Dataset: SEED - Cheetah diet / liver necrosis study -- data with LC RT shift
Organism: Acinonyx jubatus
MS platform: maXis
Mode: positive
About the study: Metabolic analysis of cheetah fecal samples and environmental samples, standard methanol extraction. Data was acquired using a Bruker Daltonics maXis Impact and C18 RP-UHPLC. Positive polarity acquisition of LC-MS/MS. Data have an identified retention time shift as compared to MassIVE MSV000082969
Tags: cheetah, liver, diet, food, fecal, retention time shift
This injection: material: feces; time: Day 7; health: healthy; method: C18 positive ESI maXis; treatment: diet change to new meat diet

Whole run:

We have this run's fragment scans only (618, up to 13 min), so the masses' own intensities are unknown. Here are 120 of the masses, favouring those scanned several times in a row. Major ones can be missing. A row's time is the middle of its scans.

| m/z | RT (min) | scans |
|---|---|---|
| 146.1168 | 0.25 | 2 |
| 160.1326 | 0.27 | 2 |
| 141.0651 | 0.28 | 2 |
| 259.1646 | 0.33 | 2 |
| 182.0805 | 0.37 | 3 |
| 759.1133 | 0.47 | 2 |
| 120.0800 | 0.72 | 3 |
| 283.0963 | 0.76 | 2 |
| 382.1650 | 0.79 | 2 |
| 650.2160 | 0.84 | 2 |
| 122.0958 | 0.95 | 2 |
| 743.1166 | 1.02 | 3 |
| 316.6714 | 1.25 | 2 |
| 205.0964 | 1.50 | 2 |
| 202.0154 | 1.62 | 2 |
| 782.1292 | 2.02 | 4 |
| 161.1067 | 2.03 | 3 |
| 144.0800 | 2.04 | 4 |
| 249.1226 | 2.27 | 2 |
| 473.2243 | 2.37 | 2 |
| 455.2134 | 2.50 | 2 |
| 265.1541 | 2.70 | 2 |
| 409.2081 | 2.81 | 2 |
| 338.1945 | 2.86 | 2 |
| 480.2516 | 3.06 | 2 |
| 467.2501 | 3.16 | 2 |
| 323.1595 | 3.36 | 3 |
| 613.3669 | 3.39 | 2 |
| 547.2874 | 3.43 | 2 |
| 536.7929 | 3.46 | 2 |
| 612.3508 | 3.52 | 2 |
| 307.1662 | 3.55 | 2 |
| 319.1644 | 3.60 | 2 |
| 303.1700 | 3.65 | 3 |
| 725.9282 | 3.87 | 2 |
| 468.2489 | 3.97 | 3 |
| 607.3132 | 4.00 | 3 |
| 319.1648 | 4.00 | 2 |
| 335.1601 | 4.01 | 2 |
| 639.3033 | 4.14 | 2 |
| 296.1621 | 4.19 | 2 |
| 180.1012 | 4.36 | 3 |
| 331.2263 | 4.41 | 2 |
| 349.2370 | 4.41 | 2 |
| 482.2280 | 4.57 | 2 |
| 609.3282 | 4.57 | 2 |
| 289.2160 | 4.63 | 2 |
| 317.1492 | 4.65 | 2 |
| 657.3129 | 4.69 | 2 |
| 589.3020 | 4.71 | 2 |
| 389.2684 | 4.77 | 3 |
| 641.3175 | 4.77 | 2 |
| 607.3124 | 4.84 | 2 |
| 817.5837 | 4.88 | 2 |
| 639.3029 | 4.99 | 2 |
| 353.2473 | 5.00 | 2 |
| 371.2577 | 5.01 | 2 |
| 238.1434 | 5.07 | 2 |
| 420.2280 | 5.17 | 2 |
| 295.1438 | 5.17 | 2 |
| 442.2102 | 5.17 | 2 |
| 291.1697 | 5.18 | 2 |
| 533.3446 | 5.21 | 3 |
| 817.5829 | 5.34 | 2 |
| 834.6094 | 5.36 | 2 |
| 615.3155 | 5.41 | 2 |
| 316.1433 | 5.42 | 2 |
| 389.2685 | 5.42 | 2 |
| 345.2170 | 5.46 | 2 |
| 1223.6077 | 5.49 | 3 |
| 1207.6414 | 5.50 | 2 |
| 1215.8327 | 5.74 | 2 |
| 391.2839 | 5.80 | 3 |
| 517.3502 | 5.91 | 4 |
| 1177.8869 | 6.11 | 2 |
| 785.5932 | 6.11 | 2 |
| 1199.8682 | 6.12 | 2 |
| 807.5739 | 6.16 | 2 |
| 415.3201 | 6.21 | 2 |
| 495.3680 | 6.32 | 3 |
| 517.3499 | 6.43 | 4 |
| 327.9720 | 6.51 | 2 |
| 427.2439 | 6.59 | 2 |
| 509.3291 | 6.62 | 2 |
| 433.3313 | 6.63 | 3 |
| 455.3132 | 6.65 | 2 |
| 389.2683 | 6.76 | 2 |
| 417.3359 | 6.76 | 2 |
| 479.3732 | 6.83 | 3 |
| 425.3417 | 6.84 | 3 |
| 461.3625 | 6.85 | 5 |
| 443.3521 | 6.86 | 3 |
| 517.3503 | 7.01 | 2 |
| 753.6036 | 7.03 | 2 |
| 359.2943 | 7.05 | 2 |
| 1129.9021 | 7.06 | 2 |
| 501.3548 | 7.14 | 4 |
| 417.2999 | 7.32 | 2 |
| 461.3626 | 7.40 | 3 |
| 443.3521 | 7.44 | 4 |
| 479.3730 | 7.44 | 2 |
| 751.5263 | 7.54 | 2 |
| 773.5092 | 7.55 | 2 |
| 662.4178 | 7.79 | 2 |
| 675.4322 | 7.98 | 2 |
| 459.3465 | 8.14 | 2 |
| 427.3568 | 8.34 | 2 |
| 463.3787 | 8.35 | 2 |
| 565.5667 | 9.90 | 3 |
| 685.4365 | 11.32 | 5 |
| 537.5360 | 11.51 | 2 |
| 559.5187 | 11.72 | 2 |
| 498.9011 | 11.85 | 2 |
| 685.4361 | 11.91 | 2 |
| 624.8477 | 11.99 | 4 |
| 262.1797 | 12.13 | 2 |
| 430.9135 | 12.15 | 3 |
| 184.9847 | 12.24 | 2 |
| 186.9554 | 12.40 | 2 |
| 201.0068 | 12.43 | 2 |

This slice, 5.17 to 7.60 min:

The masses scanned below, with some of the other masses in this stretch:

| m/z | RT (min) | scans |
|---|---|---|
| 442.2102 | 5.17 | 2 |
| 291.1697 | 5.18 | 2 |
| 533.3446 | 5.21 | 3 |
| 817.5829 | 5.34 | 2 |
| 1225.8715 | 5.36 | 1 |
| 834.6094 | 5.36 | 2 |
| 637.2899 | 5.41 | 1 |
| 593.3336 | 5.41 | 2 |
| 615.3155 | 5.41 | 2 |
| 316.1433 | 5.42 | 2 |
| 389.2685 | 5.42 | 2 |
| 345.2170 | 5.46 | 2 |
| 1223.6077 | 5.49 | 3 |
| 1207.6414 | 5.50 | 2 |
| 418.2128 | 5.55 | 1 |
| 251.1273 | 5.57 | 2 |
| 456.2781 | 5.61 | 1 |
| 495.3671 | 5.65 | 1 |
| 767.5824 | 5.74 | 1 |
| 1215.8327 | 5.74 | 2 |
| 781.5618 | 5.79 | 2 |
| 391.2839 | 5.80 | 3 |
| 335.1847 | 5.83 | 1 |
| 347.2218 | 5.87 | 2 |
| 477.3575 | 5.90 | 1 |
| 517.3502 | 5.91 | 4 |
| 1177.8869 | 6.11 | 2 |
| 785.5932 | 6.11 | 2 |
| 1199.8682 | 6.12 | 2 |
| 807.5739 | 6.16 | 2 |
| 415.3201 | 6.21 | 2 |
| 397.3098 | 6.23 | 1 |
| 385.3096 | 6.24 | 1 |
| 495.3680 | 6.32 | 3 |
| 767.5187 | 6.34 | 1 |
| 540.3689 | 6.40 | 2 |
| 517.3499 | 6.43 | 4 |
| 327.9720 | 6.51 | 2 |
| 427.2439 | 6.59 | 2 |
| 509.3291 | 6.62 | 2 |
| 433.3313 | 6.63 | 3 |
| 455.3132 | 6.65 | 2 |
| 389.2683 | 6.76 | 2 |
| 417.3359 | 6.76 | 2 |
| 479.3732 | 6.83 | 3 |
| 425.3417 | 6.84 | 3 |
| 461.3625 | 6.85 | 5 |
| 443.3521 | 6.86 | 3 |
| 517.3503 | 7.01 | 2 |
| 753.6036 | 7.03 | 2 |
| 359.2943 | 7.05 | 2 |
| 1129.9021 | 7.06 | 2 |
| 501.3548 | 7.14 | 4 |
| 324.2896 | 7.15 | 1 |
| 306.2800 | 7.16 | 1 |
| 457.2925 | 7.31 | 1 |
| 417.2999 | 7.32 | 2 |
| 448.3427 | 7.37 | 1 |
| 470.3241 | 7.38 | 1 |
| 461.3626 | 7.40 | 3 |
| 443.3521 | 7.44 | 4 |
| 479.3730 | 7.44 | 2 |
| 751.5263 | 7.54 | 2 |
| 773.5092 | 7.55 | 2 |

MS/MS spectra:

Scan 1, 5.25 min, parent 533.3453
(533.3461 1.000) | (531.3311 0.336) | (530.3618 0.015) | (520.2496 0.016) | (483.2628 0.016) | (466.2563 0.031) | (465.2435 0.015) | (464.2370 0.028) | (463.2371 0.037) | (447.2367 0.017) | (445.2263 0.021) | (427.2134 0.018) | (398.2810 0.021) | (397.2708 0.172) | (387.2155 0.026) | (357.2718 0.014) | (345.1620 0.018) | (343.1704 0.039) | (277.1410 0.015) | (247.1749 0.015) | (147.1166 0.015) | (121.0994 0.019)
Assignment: Tentative composition C29H50NaO7+. A better scan would help confirm this.

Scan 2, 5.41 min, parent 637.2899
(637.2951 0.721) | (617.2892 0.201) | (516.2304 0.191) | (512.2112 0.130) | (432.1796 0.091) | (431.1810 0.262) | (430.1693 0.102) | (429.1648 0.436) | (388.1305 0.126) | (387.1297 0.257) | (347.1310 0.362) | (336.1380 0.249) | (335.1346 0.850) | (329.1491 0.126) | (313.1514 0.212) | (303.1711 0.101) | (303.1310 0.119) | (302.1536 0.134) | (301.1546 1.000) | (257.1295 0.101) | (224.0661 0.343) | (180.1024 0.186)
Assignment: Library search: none. Ranked ion formulas (unconfirmed): C30H45N4O9S+, score 0.12.

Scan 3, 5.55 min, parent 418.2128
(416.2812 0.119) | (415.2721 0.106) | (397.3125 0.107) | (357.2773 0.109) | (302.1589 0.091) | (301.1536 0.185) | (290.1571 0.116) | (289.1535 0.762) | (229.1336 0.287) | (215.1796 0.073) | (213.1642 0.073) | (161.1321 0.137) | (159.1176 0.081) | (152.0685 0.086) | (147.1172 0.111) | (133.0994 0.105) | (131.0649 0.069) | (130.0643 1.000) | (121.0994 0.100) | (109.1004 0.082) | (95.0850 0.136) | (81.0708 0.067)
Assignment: C25H28N3O3+; most likely C25H27N3O3 as [M+H]+. No structure assigned. (p = 0.81).
Peaks:
  m/z 301.1536 C17H21N2O3+
  m/z 289.1535 C16H21N2O3+
  m/z 229.1336 C14H17N2O+
  m/z 215.1796 C16H23+
  m/z 161.1321 C12H17+
  m/z 130.0643 C9H8N+
  m/z 109.1004 C8H13+
  m/z 95.0850 C7H11+

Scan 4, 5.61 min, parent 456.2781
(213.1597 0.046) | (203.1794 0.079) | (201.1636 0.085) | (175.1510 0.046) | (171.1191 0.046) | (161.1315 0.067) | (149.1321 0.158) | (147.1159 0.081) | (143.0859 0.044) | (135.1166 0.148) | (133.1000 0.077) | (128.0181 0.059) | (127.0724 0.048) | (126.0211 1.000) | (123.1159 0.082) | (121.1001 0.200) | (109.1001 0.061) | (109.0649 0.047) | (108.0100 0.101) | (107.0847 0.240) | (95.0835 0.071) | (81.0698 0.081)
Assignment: Ion formula C24H42NO5S+; adduct and structure open. (p = 0.98).
Peaks:
  m/z 203.1794 C15H23+
  m/z 201.1636 C15H21+
  m/z 175.1510 C10H23S+
  m/z 171.1191 C10H19S+
  m/z 161.1315 C12H17+
  m/z 149.1321 C11H17+
  m/z 147.1159 C11H15+
  m/z 135.1166 C10H15+
  m/z 133.1000 C10H13+
  m/z 126.0211 C2H8NO3S+
  m/z 123.1159 C9H15+
  m/z 121.1001 C9H13+
  m/z 109.1001 C8H13+
  m/z 109.0649 C7H9O+
  m/z 108.0100 C2H6NO2S+
  m/z 107.0847 C8H11+
  m/z 81.0698 C6H9+

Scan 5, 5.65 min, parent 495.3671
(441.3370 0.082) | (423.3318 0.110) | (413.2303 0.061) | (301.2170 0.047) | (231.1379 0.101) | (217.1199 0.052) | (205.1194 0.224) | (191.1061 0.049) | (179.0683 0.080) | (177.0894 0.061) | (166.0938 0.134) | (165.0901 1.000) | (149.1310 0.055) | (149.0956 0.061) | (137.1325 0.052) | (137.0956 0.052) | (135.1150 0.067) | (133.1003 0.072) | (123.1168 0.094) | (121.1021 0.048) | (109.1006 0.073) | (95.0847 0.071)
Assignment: C29H51O6+; most likely C29H50O6 as [M+H]+. No structure assigned. (p = 0.93).
Peaks:
  m/z 441.3370 C29H45O3+
  m/z 231.1379 C15H19O2+
  m/z 191.1061 C12H15O2+
  m/z 177.0894 C11H13O2+
  m/z 165.0901 C10H13O2+
  m/z 149.1310 C11H17+
  m/z 149.0956 C10H13O+
  m/z 137.1325 C10H17+
  m/z 137.0956 C9H13O+
  m/z 133.1003 C10H13+
  m/z 123.1168 C9H15+
  m/z 109.1006 C8H13+
  m/z 95.0847 C7H11+

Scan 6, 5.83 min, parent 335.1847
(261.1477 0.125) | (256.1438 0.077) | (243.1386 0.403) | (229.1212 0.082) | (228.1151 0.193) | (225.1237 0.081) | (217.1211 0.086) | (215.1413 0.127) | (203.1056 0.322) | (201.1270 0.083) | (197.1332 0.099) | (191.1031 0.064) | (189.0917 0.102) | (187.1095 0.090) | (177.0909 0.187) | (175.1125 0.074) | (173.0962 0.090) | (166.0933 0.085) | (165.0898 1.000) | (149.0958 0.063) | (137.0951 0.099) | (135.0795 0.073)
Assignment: C19H27O5+; most likely C19H26O5 as [M+H]+. No structure assigned. (p = 0.93).
Peaks:
  m/z 261.1477 C16H21O3+
  m/z 217.1211 C14H17O2+
  m/z 215.1413 C15H19O+
  m/z 203.1056 C13H15O2+
  m/z 201.1270 C14H17O+
  m/z 177.0909 C11H13O2+
  m/z 173.0962 C12H13O+
  m/z 165.0898 C10H13O2+
  m/z 149.0958 C10H13O+
  m/z 137.0951 C9H13O+
  m/z 135.0795 C9H11O+
Candidates for C19H26O5 [M+H]+, with the chance of each:
  Cc1c(C)c2c(c(C)c1O)C=CC(C)(CCC(O)C(C)C(=O)O)O2 (in silico): 0.17
  none of these: 0.83

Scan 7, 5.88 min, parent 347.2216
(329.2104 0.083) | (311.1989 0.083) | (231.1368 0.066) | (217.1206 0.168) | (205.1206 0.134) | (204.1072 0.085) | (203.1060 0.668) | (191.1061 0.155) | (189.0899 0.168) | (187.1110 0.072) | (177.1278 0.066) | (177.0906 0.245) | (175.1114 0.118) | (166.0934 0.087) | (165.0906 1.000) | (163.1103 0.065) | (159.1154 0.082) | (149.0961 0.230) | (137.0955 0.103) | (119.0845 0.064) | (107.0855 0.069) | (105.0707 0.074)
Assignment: C21H31O4+; most likely C21H30O4 as [M+H]+. No structure assigned. (p = 0.93).
Peaks:
  m/z 329.2104 C21H29O3+
  m/z 311.1989 C21H27O2+
  m/z 231.1368 C15H19O2+
  m/z 217.1206 C14H17O2+
  m/z 205.1206 C13H17O2+
  m/z 203.1060 C13H15O2+
  m/z 191.1061 C12H15O2+
  m/z 189.0899 C12H13O2+
  m/z 187.1110 C13H15O+
  m/z 177.0906 C11H13O2+
  m/z 175.1114 C12H15O+
  m/z 165.0906 C10H13O2+
  m/z 163.1103 C11H15O+
  m/z 159.1154 C12H15+
  m/z 149.0961 C10H13O+
  m/z 137.0955 C9H13O+
  m/z 119.0845 C9H11+
  m/z 107.0855 C8H11+
Candidates for C21H30O4 [M+H]+, with the chance of each:
  Cc1c(C)c2c(c(C)c1O)C=CC(C)(CCCC(C)CCC(=O)O)O2 (in silico): 0.13
  none of these: 0.87

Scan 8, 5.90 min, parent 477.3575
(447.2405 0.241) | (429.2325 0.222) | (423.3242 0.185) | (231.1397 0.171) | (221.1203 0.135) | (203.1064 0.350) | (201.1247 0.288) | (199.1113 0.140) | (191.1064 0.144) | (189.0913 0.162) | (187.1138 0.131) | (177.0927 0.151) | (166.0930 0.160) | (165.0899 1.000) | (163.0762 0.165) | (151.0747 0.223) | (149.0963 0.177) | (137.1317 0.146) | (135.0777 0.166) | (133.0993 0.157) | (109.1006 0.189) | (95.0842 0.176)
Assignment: Ion formula C29H49O5+; adduct and structure open. (p = 0.91).
Peaks:
  m/z 423.3242 C29H43O2+
  m/z 203.1064 C13H15O2+
  m/z 199.1113 C14H15O+
  m/z 191.1064 C12H15O2+
  m/z 189.0913 C12H13O2+
  m/z 165.0899 C10H13O2+
  m/z 151.0747 C9H11O2+
  m/z 149.0963 C10H13O+
  m/z 137.1317 C10H17+
  m/z 109.1006 C8H13+
  m/z 95.0842 C7H11+

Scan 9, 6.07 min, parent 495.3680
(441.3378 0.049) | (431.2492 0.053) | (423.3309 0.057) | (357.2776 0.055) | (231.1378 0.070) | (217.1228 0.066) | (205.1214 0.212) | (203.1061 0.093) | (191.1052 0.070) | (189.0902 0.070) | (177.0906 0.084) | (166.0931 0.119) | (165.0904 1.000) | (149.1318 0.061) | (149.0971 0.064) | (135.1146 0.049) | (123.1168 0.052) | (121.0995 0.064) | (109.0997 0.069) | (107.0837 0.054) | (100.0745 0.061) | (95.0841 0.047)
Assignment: C29H51O6+; most likely C29H50O6 as [M+H]+. No structure assigned. (p = 0.96). Likely class: Prenol lipids.
Peaks:
  m/z 231.1378 C15H19O2+
  m/z 205.1214 C13H17O2+
  m/z 203.1061 C13H15O2+
  m/z 191.1052 C12H15O2+
  m/z 189.0902 C12H13O2+
  m/z 177.0906 C11H13O2+
  m/z 165.0904 C10H13O2+
  m/z 149.1318 C11H17+
  m/z 123.1168 C9H15+
  m/z 109.0997 C8H13+

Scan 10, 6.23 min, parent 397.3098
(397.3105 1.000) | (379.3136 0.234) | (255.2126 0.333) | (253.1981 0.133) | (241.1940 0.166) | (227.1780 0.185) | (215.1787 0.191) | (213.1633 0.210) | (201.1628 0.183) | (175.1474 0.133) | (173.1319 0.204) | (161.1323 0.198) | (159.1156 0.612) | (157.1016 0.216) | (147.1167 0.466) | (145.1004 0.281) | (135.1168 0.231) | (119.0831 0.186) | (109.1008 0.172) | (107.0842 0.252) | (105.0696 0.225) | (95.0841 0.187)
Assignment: Ion formula C27H41O2+; adduct and structure open. (p = 1.00). Likely class: Steroids and steroid derivatives.
Peaks:
  m/z 397.3105 precursor
  m/z 241.1940 C18H25+
  m/z 227.1780 C17H23+
  m/z 215.1787 C16H23+
  m/z 213.1633 C16H21+
  m/z 201.1628 C15H21+
  m/z 175.1474 C13H19+
  m/z 173.1319 C13H17+
  m/z 161.1323 C12H17+
  m/z 159.1156 C12H15+
  m/z 147.1167 C11H15+
  m/z 145.1004 C11H13+
  m/z 135.1168 C10H15+
  m/z 109.1008 C8H13+
  m/z 107.0842 C8H11+
  m/z 105.0696 C8H9+
  m/z 95.0841 C7H11+
Candidates, with the chance of each:
  3beta,7alpha-Dihydroxy-5-cholestenoate, CC(CCCC(C)C1CCC2C3C(O)C=C4CC(O)CCC4(C)C3CCC12C)C(=O)O as [M+H-2H2O]+: 0.22
  CC(CCCC(C)C1CCC2C3C=CC4=CC(O)CCC4(C)C3CCC12C)C(=O)O as [M+H-H2O]+: 0.04
  3beta,4beta-dihydroxycholest-5-en-26-oate, CC(CCCC(C)C1CCC2C3CC=C4C(O)C(O)CCC4(C)C3CCC12C)C(=O)O as [M+H-2H2O]+: 0.04
  none of these: 0.70

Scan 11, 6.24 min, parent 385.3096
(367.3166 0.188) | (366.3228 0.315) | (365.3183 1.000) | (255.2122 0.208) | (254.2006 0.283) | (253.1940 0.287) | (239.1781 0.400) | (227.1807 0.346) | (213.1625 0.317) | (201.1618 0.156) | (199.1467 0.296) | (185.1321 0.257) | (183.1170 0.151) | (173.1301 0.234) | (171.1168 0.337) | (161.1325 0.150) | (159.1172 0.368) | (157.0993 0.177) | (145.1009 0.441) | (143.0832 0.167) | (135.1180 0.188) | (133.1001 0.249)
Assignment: Tentative composition C26H41O2+. (p = 0.86). Likely class: Steroids and steroid derivatives.
Peaks:
  m/z 254.2006 C19H26+•
  m/z 253.1940 C19H25+
  m/z 239.1781 C18H23+
  m/z 213.1625 C16H21+
  m/z 201.1618 C15H21+
  m/z 199.1467 C15H19+
  m/z 185.1321 C14H17+
  m/z 183.1170 C14H15+
  m/z 171.1168 C13H15+
  m/z 161.1325 C12H17+
  m/z 145.1009 C11H13+
  m/z 133.1001 C10H13+

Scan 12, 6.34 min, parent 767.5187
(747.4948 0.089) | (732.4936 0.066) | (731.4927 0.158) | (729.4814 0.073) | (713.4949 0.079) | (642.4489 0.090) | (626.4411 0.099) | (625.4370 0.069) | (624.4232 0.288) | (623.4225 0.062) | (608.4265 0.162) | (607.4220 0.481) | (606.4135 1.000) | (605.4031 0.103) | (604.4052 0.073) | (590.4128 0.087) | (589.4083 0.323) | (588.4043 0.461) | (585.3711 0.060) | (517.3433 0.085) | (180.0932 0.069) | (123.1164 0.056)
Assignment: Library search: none. No formula scored well. Precursor loses 2 H2O to 731.4927. By mass alone: 123.1164 C9H15+.

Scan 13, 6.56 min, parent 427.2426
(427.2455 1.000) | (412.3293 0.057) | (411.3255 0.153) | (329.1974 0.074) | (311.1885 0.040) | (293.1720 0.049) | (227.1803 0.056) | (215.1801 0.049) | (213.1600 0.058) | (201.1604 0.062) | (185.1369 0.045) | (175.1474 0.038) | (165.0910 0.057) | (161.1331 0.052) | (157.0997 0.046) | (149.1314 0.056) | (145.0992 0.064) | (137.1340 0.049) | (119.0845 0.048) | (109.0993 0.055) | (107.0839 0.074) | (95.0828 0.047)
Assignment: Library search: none. No formula scored well. By mass alone: 165.0910 C10H13O2+, 157.0997 C12H13+, 149.1314 C11H17+, 119.0845 C9H11+.

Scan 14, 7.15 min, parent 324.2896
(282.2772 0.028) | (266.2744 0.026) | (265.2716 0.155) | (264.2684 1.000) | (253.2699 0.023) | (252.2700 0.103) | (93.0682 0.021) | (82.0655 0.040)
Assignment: Ion formula C20H38NO2+; adduct and structure open. (p = 1.00).
Peaks:
  m/z 264.2684 C18H34N+

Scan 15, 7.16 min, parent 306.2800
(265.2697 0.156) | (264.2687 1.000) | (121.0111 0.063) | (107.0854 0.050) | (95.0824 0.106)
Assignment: Tentative composition C20H36NO+. (p = 0.74).
Peaks:
  m/z 264.2687 C18H34N+
  m/z 107.0854 C8H11+

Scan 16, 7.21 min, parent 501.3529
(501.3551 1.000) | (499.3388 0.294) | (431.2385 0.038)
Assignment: Tentative composition C29H50NaO5+. A better scan would help confirm this.

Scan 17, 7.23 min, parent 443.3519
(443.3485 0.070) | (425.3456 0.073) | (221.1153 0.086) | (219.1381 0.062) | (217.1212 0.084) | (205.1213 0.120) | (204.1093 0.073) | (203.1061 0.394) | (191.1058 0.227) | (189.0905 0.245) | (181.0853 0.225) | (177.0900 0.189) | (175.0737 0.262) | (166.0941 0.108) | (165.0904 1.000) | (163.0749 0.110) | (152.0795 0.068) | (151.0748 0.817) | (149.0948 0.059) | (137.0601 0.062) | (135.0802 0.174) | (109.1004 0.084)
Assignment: Ion formula C29H47O3+; adduct and structure open. (p = 0.99). Likely class: Prenol lipids.
Peaks:
  m/z 443.3485 precursor
  m/z 221.1153 C13H17O3+
  m/z 219.1381 C14H19O2+
  m/z 217.1212 C14H17O2+
  m/z 205.1213 C13H17O2+
  m/z 203.1061 C13H15O2+
  m/z 191.1058 C12H15O2+
  m/z 189.0905 C12H13O2+
  m/z 181.0853 C10H13O3+
  m/z 177.0900 C11H13O2+
  m/z 175.0737 C11H11O2+
  m/z 165.0904 C10H13O2+
  m/z 163.0749 C10H11O2+
  m/z 151.0748 C9H11O2+
  m/z 149.0948 C10H13O+
  m/z 137.0601 C8H9O2+
  m/z 135.0802 C9H11O+
  m/z 109.1004 C8H13+

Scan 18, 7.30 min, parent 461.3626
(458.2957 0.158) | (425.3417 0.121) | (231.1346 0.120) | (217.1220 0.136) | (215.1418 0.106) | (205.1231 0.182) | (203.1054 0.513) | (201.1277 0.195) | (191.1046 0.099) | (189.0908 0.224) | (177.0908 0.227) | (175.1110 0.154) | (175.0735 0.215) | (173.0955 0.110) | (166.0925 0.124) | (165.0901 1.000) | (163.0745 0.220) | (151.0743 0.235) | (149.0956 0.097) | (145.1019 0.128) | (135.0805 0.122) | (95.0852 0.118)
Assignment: Ion formula C29H49O4+; adduct and structure open. (p = 0.99). Likely class: Prenol lipids.
Peaks:
  m/z 425.3417 C29H45O2+
  m/z 217.1220 C14H17O2+
  m/z 215.1418 C15H19O+
  m/z 203.1054 C13H15O2+
  m/z 201.1277 C14H17O+
  m/z 189.0908 C12H13O2+
  m/z 177.0908 C11H13O2+
  m/z 175.1110 C12H15O+
  m/z 175.0735 C11H11O2+
  m/z 173.0955 C12H13O+
  m/z 165.0901 C10H13O2+
  m/z 163.0745 C10H11O2+
  m/z 151.0743 C9H11O2+
  m/z 149.0956 C10H13O+
  m/z 135.0805 C9H11O+
  m/z 95.0852 C7H11+

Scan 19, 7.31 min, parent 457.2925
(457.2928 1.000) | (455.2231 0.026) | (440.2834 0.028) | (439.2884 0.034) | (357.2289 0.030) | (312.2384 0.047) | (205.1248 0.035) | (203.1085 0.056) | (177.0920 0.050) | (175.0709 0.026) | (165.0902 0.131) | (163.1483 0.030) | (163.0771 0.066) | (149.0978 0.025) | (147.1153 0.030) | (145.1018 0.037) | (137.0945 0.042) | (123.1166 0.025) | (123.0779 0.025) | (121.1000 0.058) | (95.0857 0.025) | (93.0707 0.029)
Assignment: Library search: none. No formula scored well. By mass alone: 163.1483 C12H19+, 147.1153 C11H15+, 123.1166 C9H15+, 121.1000 C9H13+, 95.0857 C7H11+.

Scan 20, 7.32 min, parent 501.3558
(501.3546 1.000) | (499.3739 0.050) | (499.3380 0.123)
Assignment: Tentative composition C29H50NaO5+.

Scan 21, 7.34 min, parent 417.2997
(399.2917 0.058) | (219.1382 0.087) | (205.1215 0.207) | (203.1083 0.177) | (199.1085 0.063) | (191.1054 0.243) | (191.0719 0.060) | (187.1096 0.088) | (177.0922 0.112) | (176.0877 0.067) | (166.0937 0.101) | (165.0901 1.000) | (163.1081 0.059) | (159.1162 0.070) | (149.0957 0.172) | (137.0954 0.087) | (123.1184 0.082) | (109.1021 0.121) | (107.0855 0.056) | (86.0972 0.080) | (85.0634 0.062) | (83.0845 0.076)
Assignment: C26H41O4+; most likely C26H40O4 as [M+H]+. No structure assigned. A better scan would help confirm this. (p = 0.71).
Peaks:
  m/z 219.1382 C14H19O2+
  m/z 205.1215 C13H17O2+
  m/z 191.1054 C12H15O2+
  m/z 165.0901 C10H13O2+
  m/z 159.1162 C12H15+
  m/z 149.0957 C10H13O+
  m/z 137.0954 C9H13O+
  m/z 107.0855 C8H11+
  m/z 83.0845 C6H11+

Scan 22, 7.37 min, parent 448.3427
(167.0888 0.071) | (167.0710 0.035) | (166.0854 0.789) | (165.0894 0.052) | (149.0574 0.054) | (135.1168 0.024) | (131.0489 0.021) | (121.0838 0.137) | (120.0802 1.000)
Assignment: Ion formula C27H46NO4+; adduct and structure open. (p = 1.00). Likely class: Carboxylic acids and derivatives.
Peaks:
  m/z 166.0854 C9H12NO2+
  m/z 165.0894 C10H13O2+
  m/z 120.0802 C8H10N+

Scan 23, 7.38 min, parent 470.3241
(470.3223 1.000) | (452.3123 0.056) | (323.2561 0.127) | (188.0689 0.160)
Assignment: C27H45NNaO4+; most likely C27H45NO4 as [M+Na]+. No structure assigned. (p = 0.90). Likely class: Carboxylic acids and derivatives.
Peaks:
  m/z 470.3223 precursor
  m/z 452.3123 C27H43NNaO3+
  m/z 188.0689 C11H10NO2+
Candidates for C27H45NO4 [M+Na]+, with the chance of each:
  CCCCCCC(O)CCCCCCCCCCC(=O)NC(Cc1ccccc1)C(=O)O (in silico): 0.05
  3-hydroxyoctadecanoyl phenylalanine, CCCCCCCCCCCCCCCC(O)CC(=O)NC(Cc1ccccc1)C(=O)O (in silico): 0.03
  CCCCCCCCCCCCCCCCC(O)C(=O)NC(Cc1ccccc1)C(=O)O (in silico): 0.03
  none of these: 0.89

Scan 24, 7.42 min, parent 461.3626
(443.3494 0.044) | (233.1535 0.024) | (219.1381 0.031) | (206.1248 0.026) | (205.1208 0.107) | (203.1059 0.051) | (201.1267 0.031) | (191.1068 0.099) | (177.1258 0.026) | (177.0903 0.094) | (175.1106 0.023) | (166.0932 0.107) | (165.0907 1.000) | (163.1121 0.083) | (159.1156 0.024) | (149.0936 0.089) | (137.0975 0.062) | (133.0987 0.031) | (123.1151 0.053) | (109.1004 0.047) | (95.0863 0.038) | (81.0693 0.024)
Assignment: C29H49O4+; most likely C29H48O4 as [M+H]+. No structure assigned. (p = 0.83). Likely class: Prenol lipids.
Peaks:
  m/z 443.3494 C29H47O3+
  m/z 205.1208 C13H17O2+
  m/z 203.1059 C13H15O2+
  m/z 191.1068 C12H15O2+
  m/z 177.0903 C11H13O2+
  m/z 165.0907 C10H13O2+
  m/z 109.1004 C8H13+
Candidates for C29H48O4 [M+H]+, with the chance of each:
  13'-carboxy-alpha-tocopherol, Cc1c(C)c2c(c(C)c1O)CCC(C)(CCCC(C)CCCC(C)CCCC(C)C(=O)O)O2: 0.47
  Cc1c(O)cc2c(c1C)OC(C)(CCCC(C)C(CCC(C)CCCC(C)C)C(=O)O)CC2: 0.05
  none of these: 0.48

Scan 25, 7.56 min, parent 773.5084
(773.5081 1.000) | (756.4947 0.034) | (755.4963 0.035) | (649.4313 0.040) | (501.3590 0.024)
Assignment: Tentative composition C45H70N2NaO7+. (p = 0.53).
Peaks:
  m/z 773.5081 precursor
  m/z 755.4963 C45H68N2NaO6+
  m/z 649.4313 C43H57N2O3+
Candidates for C45H70N2O7 [M+Na]+, with the chance of each:
  CCCCCC1CC2(C=O)C3CCC4(C)C5C6=CC(=O)OC6C(CNCCNC)=CC5CC4(O)C3(O)CC3CC(C(C)C4CCCC4)CCC(C1O)C32O: 0.34
  none of these: 0.66

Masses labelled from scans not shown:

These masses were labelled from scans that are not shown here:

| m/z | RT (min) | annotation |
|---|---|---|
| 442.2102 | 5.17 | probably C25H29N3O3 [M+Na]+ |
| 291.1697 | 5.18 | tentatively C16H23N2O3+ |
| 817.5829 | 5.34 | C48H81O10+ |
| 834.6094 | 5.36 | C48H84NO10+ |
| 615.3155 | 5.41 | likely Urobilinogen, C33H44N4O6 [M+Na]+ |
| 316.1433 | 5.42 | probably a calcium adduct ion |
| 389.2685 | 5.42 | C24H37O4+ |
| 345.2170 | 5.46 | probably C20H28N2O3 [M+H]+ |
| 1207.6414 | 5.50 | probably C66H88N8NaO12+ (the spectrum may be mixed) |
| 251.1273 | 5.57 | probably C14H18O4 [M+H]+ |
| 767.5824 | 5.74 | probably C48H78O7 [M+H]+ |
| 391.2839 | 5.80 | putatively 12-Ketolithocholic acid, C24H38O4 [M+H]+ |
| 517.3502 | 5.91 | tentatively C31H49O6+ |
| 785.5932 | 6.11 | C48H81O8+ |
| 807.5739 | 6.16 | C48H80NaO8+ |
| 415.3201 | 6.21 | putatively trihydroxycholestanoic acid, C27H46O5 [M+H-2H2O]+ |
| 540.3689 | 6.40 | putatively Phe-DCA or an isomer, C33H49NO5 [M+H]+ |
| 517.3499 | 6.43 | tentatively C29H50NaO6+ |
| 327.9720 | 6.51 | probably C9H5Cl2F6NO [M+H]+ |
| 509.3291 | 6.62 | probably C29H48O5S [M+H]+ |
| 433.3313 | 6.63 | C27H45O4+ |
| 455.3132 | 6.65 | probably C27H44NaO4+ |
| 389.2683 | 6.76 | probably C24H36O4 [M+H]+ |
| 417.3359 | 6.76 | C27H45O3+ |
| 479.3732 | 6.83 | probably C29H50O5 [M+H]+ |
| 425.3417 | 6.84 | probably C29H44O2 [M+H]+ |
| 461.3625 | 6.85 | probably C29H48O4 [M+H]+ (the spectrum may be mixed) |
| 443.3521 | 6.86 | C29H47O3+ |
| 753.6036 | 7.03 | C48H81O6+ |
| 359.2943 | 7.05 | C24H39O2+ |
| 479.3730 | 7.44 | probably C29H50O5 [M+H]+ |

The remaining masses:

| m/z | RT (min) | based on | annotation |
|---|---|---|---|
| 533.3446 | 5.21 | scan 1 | tentatively C29H50NaO7+ |
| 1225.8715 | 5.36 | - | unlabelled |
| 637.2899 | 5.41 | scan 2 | unlabelled |
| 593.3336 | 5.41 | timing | probably [M+H]+ of the molecule that gives 615.3155 (likely Urobilinogen) |
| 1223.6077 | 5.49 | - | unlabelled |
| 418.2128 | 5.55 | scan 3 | probably C25H27N3O3 [M+H]+ |
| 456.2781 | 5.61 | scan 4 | C24H42NO5S+ |
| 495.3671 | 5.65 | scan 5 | probably C29H50O6 [M+H]+ |
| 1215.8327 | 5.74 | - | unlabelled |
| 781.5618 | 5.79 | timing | probably [2M+H]+ of the molecule that gives 391.2839 (putatively 12-Ketolithocholic acid) |
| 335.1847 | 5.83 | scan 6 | probably C19H26O5 [M+H]+ |
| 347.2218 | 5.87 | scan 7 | probably C21H30O4 [M+H]+ |
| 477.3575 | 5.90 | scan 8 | C29H49O5+ |
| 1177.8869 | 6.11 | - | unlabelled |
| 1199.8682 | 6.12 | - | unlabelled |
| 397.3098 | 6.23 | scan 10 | C27H41O2+ |
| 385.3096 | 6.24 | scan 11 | tentatively C26H41O2+ |
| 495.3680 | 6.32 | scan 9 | probably C29H50O6 [M+H]+ |
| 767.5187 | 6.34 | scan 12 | unlabelled |
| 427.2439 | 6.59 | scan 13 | unlabelled |
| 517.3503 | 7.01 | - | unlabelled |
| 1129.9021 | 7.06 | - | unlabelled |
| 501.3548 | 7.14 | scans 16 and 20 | tentatively C29H50NaO5+ |
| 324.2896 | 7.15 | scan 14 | C20H38NO2+ |
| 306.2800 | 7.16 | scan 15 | tentatively C20H36NO+ |
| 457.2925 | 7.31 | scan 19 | unlabelled |
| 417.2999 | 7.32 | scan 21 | probably C26H40O4 [M+H]+ |
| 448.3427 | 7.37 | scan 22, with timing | probably [M+H]+ of the molecule that gives 470.3241 (C27H45NO4) |
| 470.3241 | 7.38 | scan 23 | probably C27H45NO4 [M+Na]+ |
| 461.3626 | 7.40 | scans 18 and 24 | probably C29H48O4 [M+H]+ |
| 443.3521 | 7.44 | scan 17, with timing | probably [M+H-2H2O]+ of the molecule that gives 479.3730 (C29H50O5) |
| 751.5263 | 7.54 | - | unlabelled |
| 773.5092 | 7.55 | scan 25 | tentatively C45H70N2NaO7+ |

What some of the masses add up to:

- At 5.41 min, 2 masses probably come from one molecule, likely Urobilinogen (C33H44N4O6): 615.3155 [M+Na]+ and 593.3336 [M+H]+.
- At 5.80 min, 2 masses probably come from one molecule, putatively 12-Ketolithocholic acid (C24H38O4): 391.2839 [M+H]+ and 781.5618 [2M+H]+.
- At 7.38 min, 2 masses probably come from one molecule, C27H45NO4: 470.3241 [M+Na]+ and 448.3427 [M+H]+.
- At 7.44 min, 2 masses probably come from one molecule, C29H50O5: 479.3730 [M+H]+ and 443.3521 [M+H-2H2O]+.